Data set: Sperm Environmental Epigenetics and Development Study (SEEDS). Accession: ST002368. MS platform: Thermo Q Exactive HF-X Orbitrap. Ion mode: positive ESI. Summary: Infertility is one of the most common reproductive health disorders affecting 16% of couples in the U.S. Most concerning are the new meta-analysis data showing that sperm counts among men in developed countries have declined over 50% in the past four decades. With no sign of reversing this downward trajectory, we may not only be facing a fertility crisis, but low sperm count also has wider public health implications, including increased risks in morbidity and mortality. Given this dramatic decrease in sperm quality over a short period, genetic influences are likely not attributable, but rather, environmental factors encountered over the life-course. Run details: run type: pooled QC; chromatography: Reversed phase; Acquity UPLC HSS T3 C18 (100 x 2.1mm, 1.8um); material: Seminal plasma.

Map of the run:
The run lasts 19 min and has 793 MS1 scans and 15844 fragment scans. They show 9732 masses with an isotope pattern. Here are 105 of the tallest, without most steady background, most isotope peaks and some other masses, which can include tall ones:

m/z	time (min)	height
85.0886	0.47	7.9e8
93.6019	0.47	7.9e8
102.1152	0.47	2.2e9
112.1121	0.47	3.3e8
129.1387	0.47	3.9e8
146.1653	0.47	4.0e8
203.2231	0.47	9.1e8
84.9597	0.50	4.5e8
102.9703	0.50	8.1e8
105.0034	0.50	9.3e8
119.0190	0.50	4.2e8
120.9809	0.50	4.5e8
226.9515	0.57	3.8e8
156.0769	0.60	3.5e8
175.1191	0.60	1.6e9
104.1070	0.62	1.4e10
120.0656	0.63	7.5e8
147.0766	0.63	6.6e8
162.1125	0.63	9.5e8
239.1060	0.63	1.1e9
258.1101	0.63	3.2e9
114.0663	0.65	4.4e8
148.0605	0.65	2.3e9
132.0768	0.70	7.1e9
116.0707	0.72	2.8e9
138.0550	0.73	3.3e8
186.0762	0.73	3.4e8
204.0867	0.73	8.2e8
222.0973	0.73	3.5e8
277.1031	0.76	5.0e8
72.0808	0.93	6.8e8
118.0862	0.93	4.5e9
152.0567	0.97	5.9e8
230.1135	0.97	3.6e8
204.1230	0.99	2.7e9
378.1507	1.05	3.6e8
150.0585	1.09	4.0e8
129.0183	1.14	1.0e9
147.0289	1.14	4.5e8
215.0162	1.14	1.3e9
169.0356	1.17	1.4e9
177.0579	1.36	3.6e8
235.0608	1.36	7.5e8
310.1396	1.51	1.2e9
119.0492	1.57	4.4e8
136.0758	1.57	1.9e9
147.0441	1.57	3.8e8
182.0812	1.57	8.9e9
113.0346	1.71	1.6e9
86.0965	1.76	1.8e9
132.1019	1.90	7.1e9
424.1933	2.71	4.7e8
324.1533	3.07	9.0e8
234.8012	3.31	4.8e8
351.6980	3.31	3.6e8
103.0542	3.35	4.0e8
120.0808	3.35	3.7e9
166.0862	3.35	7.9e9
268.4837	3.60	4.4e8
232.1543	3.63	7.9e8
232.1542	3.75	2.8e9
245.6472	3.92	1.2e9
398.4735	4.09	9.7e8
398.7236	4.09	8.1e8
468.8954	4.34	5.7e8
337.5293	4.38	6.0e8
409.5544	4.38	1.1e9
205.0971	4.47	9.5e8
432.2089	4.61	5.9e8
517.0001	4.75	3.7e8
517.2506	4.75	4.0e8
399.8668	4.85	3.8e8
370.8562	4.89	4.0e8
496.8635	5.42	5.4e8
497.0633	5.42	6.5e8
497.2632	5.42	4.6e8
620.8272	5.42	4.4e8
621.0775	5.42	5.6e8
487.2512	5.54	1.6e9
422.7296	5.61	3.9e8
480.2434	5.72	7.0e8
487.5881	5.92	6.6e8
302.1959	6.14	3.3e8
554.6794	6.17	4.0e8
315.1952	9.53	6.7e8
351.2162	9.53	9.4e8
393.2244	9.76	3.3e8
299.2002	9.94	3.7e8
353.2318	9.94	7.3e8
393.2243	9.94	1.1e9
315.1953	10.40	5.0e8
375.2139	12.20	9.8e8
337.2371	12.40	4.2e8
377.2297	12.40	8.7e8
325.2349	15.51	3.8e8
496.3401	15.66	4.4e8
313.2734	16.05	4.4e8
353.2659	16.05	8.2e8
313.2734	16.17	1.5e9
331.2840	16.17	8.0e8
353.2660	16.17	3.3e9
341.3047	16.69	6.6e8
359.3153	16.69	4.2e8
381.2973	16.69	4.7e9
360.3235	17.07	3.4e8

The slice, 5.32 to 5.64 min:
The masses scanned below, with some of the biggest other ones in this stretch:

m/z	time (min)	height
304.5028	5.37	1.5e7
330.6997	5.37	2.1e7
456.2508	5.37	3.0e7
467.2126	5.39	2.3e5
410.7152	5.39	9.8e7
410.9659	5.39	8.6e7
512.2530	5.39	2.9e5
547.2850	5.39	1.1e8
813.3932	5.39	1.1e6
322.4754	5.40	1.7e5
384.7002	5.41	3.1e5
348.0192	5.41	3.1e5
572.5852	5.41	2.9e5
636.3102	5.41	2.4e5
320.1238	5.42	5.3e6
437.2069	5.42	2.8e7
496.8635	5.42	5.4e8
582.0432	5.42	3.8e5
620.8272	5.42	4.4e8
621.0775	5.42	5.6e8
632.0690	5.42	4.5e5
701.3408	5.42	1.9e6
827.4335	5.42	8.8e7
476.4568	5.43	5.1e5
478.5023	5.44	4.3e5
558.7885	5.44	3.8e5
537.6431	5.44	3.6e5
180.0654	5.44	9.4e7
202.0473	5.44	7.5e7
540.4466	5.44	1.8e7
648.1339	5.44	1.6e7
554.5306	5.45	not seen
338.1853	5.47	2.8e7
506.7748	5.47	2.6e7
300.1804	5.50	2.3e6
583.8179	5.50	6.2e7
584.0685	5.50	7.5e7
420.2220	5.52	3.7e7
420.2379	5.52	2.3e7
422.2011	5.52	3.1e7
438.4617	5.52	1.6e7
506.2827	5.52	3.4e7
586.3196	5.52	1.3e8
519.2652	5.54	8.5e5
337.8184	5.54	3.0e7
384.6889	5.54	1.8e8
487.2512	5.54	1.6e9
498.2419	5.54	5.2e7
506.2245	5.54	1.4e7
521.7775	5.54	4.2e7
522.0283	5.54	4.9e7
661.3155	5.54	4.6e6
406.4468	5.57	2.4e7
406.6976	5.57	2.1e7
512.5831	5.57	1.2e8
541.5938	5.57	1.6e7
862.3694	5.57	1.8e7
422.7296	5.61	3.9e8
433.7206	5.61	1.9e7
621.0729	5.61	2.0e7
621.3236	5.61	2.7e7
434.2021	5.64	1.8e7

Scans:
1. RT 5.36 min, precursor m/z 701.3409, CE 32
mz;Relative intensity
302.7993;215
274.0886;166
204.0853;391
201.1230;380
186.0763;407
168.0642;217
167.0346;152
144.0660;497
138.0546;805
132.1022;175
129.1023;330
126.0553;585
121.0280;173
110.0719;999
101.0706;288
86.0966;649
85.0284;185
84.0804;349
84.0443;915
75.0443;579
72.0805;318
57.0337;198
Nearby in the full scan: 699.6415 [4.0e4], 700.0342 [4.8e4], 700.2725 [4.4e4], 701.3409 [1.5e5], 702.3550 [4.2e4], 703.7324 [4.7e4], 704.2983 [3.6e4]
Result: By mass alone: 144.0660 C6H10NO3+, 138.0546 C7H8NO2+, 132.1022 C6H14NO2+, 129.1023 C6H13N2O+, 126.0553 C6H8NO2+, 101.0706 C4H9N2O+, 86.0966 C5H12N+, 85.0284 C4H5O2+, 84.0804 C5H10N+, 84.0443 C4H6NO+, 75.0443 C3H7O2+, 72.0805 C4H10N+, 57.0337 C3H5O+. No confident formula. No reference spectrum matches.

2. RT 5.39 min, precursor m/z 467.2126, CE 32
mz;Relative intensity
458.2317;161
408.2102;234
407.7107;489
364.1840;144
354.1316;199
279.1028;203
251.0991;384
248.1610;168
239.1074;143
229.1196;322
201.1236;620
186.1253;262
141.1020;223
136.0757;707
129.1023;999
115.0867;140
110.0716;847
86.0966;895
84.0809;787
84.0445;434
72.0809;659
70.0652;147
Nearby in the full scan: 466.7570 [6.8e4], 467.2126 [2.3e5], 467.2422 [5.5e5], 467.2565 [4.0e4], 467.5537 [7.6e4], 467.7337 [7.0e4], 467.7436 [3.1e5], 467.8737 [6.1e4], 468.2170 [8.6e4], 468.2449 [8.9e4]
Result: C21H31N4O8+; most likely C21H30N4O8 as [M+H]+. No structure assigned. A better scan would help confirm this. The spectrum may be mixed.
Peaks: 70.0652 = C4H8N+; 72.0809 = C4H10N+; 84.0445 = C4H6NO+; 84.0809 = C5H10N+; 86.0966 = C5H12N+; 110.0716 = C5H8N3+; 115.0867 = C5H11N2O+; 129.1023 = C6H13N2O+; 136.0757 = C8H10NO+; 141.1020 = C7H13N2O+; 201.1236 = C9H17N2O3+; 239.1074 = C16H15O2+; 248.1610 = C10H22N3O4+; 251.0991 = C7H15N4O6+; 279.1028 = C18H15O3+

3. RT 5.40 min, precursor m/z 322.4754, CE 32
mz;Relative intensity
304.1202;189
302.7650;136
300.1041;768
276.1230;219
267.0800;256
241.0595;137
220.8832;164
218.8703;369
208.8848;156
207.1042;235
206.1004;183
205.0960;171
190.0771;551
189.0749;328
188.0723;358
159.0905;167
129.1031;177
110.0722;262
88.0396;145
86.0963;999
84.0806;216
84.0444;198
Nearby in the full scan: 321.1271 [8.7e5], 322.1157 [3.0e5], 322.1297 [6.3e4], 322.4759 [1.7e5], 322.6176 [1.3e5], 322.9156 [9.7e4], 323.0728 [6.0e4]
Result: By mass alone: 88.0396 C3H6NO2+, 86.0963 C5H12N+, 84.0806 C5H10N+, 84.0444 C4H6NO+. No confident formula. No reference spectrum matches. The spectrum may be mixed.

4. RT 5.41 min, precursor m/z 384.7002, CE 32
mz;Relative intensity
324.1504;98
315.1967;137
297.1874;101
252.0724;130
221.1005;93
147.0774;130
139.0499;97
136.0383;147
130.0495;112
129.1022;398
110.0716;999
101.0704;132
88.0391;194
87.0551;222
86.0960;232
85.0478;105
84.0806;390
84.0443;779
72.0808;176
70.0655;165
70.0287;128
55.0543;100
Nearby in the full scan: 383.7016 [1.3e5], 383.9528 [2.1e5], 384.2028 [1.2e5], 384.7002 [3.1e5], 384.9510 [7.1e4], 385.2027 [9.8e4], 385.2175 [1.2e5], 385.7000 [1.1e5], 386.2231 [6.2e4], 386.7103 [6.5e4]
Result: By mass alone: 139.0499 C6H7N2O2+, 130.0495 C5H8NO3+, 129.1022 C6H13N2O+, 110.0716 C5H8N3+, 101.0704 C4H9N2O+, 88.0391 C3H6NO2+, 87.0551 C3H7N2O+, 86.0960 C5H12N+, 84.0806 C5H10N+, 84.0443 C4H6NO+, 72.0808 C4H10N+, 70.0655 C4H8N+, 70.0287 C3H4NO+, 55.0543 C4H7+. No confident formula. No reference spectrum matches. The spectrum may be mixed.

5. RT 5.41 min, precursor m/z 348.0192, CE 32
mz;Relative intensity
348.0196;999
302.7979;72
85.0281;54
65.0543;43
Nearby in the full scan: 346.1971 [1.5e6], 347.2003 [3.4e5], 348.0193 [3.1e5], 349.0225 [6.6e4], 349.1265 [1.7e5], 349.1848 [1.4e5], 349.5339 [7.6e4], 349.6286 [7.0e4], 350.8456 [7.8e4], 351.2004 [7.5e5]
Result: The ion is C11H11N5NaO3S2+. This ion alone may not settle the call.

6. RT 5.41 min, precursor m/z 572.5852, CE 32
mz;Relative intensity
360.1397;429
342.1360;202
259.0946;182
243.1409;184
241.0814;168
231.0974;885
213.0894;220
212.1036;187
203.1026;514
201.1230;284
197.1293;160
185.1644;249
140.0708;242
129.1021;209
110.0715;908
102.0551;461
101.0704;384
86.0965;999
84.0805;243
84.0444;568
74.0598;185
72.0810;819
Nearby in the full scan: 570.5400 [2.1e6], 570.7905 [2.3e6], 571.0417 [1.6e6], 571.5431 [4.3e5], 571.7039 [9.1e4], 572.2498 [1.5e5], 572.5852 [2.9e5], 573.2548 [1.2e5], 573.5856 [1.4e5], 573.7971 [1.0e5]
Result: By mass alone: 140.0708 C7H10NO2+, 129.1021 C6H13N2O+, 110.0715 C5H8N3+, 102.0551 C4H8NO2+, 101.0704 C4H9N2O+, 86.0965 C5H12N+, 84.0805 C5H10N+, 84.0444 C4H6NO+, 74.0598 C3H8NO+, 72.0810 C4H10N+. No confident formula. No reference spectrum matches.

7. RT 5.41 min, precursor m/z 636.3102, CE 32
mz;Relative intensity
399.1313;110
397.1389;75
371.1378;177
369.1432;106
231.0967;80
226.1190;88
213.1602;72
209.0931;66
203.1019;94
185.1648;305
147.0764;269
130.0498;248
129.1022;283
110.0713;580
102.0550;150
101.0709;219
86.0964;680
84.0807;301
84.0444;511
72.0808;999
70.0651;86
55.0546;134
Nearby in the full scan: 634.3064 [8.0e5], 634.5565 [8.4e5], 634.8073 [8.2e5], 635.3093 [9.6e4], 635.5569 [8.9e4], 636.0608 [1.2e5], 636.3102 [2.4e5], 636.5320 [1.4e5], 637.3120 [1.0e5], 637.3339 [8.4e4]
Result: By mass alone: 147.0764 C5H11N2O3+, 130.0498 C5H8NO3+, 129.1022 C6H13N2O+, 110.0713 C5H8N3+, 102.0550 C4H8NO2+, 101.0709 C4H9N2O+, 86.0964 C5H12N+, 84.0807 C5H10N+, 84.0444 C4H6NO+, 72.0808 C4H10N+, 70.0651 C4H8N+, 55.0546 C4H7+. No confident formula. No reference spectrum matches. The spectrum may be mixed.

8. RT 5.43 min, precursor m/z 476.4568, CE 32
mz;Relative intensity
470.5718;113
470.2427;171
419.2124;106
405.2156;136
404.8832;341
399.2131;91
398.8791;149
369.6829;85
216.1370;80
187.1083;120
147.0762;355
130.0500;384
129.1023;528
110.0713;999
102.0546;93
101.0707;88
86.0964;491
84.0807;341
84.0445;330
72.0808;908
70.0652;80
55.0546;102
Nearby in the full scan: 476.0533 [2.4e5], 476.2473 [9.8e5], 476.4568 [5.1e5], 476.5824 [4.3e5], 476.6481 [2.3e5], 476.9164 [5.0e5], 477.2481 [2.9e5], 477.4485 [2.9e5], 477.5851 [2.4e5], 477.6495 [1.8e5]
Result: By mass alone: 147.0762 C5H11N2O3+, 130.0500 C5H8NO3+, 129.1023 C6H13N2O+, 110.0713 C5H8N3+, 102.0546 C4H8NO2+, 101.0707 C4H9N2O+, 86.0964 C5H12N+, 84.0807 C5H10N+, 84.0445 C4H6NO+, 72.0808 C4H10N+, 70.0652 C4H8N+, 55.0546 C4H7+. No confident formula. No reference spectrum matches. The spectrum may be mixed.

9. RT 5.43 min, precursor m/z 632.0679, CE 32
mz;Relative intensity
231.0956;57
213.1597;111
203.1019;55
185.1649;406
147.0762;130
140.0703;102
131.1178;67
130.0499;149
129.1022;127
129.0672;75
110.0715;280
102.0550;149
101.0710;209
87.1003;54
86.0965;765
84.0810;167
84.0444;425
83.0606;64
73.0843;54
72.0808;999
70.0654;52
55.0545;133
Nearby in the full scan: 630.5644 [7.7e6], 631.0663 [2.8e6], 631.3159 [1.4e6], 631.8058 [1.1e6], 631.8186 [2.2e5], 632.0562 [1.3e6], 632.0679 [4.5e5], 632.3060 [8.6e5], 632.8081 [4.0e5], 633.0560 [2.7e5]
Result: By mass alone: 147.0762 C5H11N2O3+, 131.1178 C6H15N2O+, 130.0499 C5H8NO3+, 129.1022 C6H13N2O+, 110.0715 C5H8N3+, 102.0550 C4H8NO2+, 101.0710 C4H9N2O+, 86.0965 C5H12N+, 84.0810 C5H10N+, 84.0444 C4H6NO+, 83.0606 C4H7N2+, 72.0808 C4H10N+, 70.0654 C4H8N+, 55.0545 C4H7+. No confident formula. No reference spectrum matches. The spectrum may be mixed.

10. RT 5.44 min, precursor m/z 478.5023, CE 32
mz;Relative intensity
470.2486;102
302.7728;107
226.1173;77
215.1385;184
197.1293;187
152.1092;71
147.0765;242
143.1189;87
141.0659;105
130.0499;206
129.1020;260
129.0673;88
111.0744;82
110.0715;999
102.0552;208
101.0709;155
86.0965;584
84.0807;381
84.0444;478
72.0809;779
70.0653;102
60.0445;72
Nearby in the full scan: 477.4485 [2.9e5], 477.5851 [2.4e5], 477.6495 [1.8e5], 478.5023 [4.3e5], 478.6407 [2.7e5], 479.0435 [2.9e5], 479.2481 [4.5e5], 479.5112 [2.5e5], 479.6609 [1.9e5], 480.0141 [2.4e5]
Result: By mass alone: 147.0765 C5H11N2O3+, 141.0659 C6H9N2O2+, 130.0499 C5H8NO3+, 129.1020 C6H13N2O+, 110.0715 C5H8N3+, 102.0552 C4H8NO2+, 101.0709 C4H9N2O+, 86.0965 C5H12N+, 84.0807 C5H10N+, 84.0444 C4H6NO+, 72.0809 C4H10N+, 70.0653 C4H8N+, 60.0445 C2H6NO+. No confident formula. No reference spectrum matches. The spectrum may be mixed.

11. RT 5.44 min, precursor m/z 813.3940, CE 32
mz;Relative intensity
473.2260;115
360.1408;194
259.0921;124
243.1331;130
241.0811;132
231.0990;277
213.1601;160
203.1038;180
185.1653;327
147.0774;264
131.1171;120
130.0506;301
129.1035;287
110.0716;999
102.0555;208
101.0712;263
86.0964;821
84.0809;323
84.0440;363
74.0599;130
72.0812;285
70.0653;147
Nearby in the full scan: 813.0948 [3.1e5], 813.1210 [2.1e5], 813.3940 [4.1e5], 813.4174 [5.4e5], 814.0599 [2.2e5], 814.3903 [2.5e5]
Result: By mass alone: 110.0716 C5H8N3+, 102.0555 C4H8NO2+, 101.0712 C4H9N2O+, 86.0964 C5H12N+, 84.0809 C5H10N+, 84.0440 C4H6NO+, 74.0599 C3H8NO+, 72.0812 C4H10N+, 70.0653 C4H8N+. No confident formula. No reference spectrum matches. The spectrum may be mixed.

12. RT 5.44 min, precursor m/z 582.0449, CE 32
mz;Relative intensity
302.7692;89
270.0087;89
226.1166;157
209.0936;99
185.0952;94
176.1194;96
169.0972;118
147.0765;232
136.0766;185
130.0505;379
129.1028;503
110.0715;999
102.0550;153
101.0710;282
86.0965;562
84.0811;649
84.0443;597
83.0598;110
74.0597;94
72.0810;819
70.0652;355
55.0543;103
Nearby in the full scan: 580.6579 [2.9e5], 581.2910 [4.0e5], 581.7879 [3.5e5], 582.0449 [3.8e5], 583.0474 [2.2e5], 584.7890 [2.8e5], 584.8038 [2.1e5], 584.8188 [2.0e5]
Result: By mass alone: 169.0972 C8H13N2O2+, 147.0765 C5H11N2O3+, 130.0505 C5H8NO3+, 129.1028 C6H13N2O+, 110.0715 C5H8N3+, 102.0550 C4H8NO2+, 101.0710 C4H9N2O+, 86.0965 C5H12N+, 84.0811 C5H10N+, 84.0443 C4H6NO+, 83.0598 C4H7N2+, 74.0597 C3H8NO+, 72.0810 C4H10N+, 70.0652 C4H8N+, 55.0543 C4H7+. No confident formula. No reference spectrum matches.

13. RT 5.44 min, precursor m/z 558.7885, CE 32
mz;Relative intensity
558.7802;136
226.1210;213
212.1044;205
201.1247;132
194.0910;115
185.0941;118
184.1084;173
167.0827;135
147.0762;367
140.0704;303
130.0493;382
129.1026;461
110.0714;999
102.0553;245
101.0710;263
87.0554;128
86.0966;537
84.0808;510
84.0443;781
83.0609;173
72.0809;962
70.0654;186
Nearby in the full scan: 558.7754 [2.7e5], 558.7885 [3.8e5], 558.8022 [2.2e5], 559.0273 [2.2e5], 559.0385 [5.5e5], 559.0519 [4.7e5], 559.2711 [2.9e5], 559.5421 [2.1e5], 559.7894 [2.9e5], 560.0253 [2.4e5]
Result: By mass alone: 147.0762 C5H11N2O3+, 140.0704 C7H10NO2+, 129.1026 C6H13N2O+, 110.0714 C5H8N3+, 102.0553 C4H8NO2+, 101.0710 C4H9N2O+, 87.0554 C3H7N2O+, 86.0966 C5H12N+, 84.0808 C5H10N+, 84.0443 C4H6NO+, 83.0609 C4H7N2+, 72.0809 C4H10N+, 70.0654 C4H8N+. No confident formula. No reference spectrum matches. The spectrum may be mixed.

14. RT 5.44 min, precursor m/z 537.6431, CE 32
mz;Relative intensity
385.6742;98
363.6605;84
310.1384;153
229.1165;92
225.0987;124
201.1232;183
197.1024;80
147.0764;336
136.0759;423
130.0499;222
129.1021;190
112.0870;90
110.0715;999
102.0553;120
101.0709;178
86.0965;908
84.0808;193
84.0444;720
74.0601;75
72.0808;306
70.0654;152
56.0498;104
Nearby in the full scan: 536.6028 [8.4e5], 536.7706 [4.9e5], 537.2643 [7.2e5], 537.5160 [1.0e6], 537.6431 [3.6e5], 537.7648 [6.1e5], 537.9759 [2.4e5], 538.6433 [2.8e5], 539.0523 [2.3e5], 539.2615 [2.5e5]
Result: By mass alone: 147.0764 C5H11N2O3+, 136.0759 C8H10NO+, 130.0499 C5H8NO3+, 129.1021 C6H13N2O+, 112.0870 C5H10N3+, 110.0715 C5H8N3+, 102.0553 C4H8NO2+, 101.0709 C4H9N2O+, 86.0965 C5H12N+, 84.0808 C5H10N+, 84.0444 C4H6NO+, 74.0601 C3H8NO+, 72.0808 C4H10N+, 70.0654 C4H8N+, 56.0498 C3H6N+. No confident formula. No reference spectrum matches. The spectrum may be mixed.

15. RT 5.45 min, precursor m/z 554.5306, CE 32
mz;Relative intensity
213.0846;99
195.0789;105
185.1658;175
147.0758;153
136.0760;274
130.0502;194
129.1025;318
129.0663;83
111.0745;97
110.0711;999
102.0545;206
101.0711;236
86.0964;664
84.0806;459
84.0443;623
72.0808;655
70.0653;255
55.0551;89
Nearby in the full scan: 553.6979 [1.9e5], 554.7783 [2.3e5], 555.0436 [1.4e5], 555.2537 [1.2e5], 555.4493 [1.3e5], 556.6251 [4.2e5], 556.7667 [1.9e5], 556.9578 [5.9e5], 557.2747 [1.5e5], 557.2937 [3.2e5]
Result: By mass alone: 136.0760 C8H10NO+, 130.0502 C5H8NO3+, 129.1025 C6H13N2O+, 129.0663 C5H9N2O2+, 110.0711 C5H8N3+, 102.0545 C4H8NO2+, 101.0711 C4H9N2O+, 86.0964 C5H12N+, 84.0806 C5H10N+, 84.0443 C4H6NO+, 72.0808 C4H10N+, 70.0653 C4H8N+. No confident formula. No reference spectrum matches.

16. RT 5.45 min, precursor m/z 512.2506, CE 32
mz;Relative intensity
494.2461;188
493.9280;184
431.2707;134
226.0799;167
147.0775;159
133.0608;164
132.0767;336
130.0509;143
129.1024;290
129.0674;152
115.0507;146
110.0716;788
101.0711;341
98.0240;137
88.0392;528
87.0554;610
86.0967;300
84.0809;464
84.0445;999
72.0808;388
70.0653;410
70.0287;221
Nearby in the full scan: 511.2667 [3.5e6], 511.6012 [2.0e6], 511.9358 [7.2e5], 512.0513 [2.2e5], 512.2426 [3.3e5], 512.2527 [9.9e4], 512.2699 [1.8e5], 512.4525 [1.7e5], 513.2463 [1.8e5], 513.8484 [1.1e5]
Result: By mass alone: 129.1024 C6H13N2O+, 115.0507 C4H7N2O2+, 110.0716 C5H8N3+, 101.0711 C4H9N2O+, 98.0240 C4H4NO2+, 88.0392 C3H6NO2+, 87.0554 C3H7N2O+, 86.0967 C5H12N+, 84.0809 C5H10N+, 84.0445 C4H6NO+, 72.0808 C4H10N+, 70.0653 C4H8N+, 70.0287 C3H4NO+. Ranked ion formulas (unconfirmed): C26H34N5O6+, score 0.13. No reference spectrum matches. The spectrum may be mixed.

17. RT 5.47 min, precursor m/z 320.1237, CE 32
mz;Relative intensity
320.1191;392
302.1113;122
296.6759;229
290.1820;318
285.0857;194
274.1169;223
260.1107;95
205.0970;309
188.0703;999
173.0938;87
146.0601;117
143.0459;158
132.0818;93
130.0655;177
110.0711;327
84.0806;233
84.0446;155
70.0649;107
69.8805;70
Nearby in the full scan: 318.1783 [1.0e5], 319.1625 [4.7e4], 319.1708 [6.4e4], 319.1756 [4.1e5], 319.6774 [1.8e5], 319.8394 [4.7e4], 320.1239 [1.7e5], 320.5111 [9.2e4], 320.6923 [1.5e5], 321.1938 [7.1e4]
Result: Tentatively aspartyltryptophan, NC(CC(=O)O)C(=O)NC(Cc1c[nH]c2ccccc12)C(=O)O or a related isomer (C15H17N3O5, [M+H]+). The spectrum may be mixed.
Chance of each structure for C15H17N3O5 [M+H]+: aspartyltryptophan, NC(CC(=O)O)C(=O)NC(Cc1c[nH]c2ccccc12)C(=O)O, p=0.41; not listed, p=0.59
Peaks: 70.0649 = C4H8N+; 84.0446 = C4H6NO+; 84.0806 = C5H10N+; 110.0711 = C5H8N3+; 130.0655 = C9H8N+; 132.0818 = C9H10N+; 143.0459 = C5H7N2O3+; 146.0601 = C9H8NO+; 188.0703 = C11H10NO2+; 205.0970 = C11H13N2O2+

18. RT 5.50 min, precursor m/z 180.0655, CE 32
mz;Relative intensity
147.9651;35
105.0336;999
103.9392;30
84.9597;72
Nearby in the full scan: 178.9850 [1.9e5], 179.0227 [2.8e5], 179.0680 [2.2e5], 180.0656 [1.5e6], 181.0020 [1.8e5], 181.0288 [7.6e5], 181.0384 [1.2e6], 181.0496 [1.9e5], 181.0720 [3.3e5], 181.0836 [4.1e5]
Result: The ion is C9H10NO3+.
Peaks: 105.0336 = C7H5O+ loss of C2H5NO2

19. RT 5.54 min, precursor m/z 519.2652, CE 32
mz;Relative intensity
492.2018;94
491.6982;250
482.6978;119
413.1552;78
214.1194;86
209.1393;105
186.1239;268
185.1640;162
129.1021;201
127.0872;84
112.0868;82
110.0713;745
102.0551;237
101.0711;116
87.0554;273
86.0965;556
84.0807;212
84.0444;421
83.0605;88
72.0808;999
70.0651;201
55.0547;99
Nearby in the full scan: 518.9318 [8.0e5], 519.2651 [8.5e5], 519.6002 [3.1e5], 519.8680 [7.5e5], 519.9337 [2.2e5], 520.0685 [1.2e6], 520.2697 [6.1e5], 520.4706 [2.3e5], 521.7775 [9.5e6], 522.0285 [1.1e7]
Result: By mass alone: 129.1021 C6H13N2O+, 127.0872 C6H11N2O+, 112.0868 C5H10N3+, 110.0713 C5H8N3+, 102.0551 C4H8NO2+, 101.0711 C4H9N2O+, 87.0554 C3H7N2O+, 86.0965 C5H12N+, 84.0807 C5H10N+, 84.0444 C4H6NO+, 83.0605 C4H7N2+, 72.0808 C4H10N+, 70.0651 C4H8N+, 55.0547 C4H7+. No confident formula. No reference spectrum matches. The spectrum may be mixed.

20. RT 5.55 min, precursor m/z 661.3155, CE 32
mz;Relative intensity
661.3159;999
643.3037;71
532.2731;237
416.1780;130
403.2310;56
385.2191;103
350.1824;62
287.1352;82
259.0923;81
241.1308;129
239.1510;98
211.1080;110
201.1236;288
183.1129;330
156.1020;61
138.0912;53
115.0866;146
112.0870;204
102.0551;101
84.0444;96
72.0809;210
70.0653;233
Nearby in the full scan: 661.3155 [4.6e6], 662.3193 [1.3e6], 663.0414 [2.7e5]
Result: C26H45N8O12+; most likely C26H44N8O12 as [M+H]+. No structure assigned.
Peaks: 70.0653 = C4H8N+; 72.0809 = C4H10N+; 84.0444 = C4H6NO+; 102.0551 = C4H8NO2+; 112.0870 = C5H10N3+; 115.0866 = C5H11N2O+; 138.0912 = C8H12NO+; 156.1020 = C8H14NO2+; 183.1129 = C9H15N2O2+; 201.1236 = C9H17N2O3+; 211.1080 = C10H15N2O3+; 239.1510 = C11H19N4O2+; 241.1308 = C12H19NO4+•; 259.0923 = C10H15N2O6+; 287.1352 = C11H19N4O5+; 403.2310 = C16H31N6O6+; 532.2731 = C21H38N7O9+; 643.3037 = C26H43N8O11+ loss of H2O; 661.3159 = C26H45N8O12+ precursor

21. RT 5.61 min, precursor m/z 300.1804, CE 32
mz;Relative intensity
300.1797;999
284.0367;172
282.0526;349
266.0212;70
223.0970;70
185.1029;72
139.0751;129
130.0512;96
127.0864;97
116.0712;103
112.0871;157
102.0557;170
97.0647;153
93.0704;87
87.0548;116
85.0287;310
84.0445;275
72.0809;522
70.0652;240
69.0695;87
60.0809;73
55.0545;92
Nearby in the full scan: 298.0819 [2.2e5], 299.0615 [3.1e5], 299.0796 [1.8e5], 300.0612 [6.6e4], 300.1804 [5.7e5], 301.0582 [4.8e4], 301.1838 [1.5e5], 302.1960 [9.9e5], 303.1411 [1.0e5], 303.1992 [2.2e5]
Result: [M+H]+ of CAR 8:2;O, C15H25NO5 (rule-based lipid annotation).
Peaks: 55.0545 = C4H7+; 60.0809 = C3H10N+; 69.0695 = C5H9+; 70.0652 = C4H8N+; 72.0809 = C4H10N+; 84.0445 = C4H6NO+; 85.0287 = C4H5O2+; 93.0704 = C7H9+; 97.0647 = C6H9O+; 102.0557 = C4H8NO2+; 116.0712 = C5H10NO2+; 139.0751 = C8H11O2+; 223.0970 = C12H15O4+; 300.1797 = C15H26NO5+ precursor

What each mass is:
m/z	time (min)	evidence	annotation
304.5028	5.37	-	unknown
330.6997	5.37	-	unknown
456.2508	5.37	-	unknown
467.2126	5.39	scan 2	probably C21H30N4O8 [M+H]+ (the spectrum may be mixed)
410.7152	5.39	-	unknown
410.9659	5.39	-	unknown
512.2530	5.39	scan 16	unknown
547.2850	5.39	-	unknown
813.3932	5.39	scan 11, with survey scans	probably an isotope peak of 813.0588
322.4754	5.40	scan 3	unknown
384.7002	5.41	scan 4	unknown
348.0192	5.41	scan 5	probably C11H11N5NaO3S2+
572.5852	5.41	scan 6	unknown
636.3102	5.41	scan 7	unknown
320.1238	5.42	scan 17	tentatively aspartyltryptophan or an isomer, C15H17N3O5 [M+H]+ (the spectrum may be mixed)
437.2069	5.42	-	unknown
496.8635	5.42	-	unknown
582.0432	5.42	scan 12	unknown
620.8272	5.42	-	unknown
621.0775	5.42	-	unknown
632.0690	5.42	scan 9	unknown
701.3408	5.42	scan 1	unknown
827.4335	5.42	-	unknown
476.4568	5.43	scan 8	unknown
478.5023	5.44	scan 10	unknown
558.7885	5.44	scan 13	unknown
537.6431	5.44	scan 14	unknown
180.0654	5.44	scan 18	C9H10NO3+
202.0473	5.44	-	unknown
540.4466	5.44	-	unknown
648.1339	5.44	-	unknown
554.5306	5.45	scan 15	unknown
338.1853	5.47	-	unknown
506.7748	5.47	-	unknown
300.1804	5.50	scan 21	CAR 8:2;O, C15H25NO5 [M+H]+
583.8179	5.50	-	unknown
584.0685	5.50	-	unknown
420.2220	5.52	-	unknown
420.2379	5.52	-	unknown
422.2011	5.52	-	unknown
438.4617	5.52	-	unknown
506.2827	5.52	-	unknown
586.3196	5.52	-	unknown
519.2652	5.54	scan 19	unknown
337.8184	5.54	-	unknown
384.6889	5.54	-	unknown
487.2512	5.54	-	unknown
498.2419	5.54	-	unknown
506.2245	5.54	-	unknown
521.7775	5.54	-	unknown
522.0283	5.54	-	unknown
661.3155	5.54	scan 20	probably C26H44N8O12 [M+H]+
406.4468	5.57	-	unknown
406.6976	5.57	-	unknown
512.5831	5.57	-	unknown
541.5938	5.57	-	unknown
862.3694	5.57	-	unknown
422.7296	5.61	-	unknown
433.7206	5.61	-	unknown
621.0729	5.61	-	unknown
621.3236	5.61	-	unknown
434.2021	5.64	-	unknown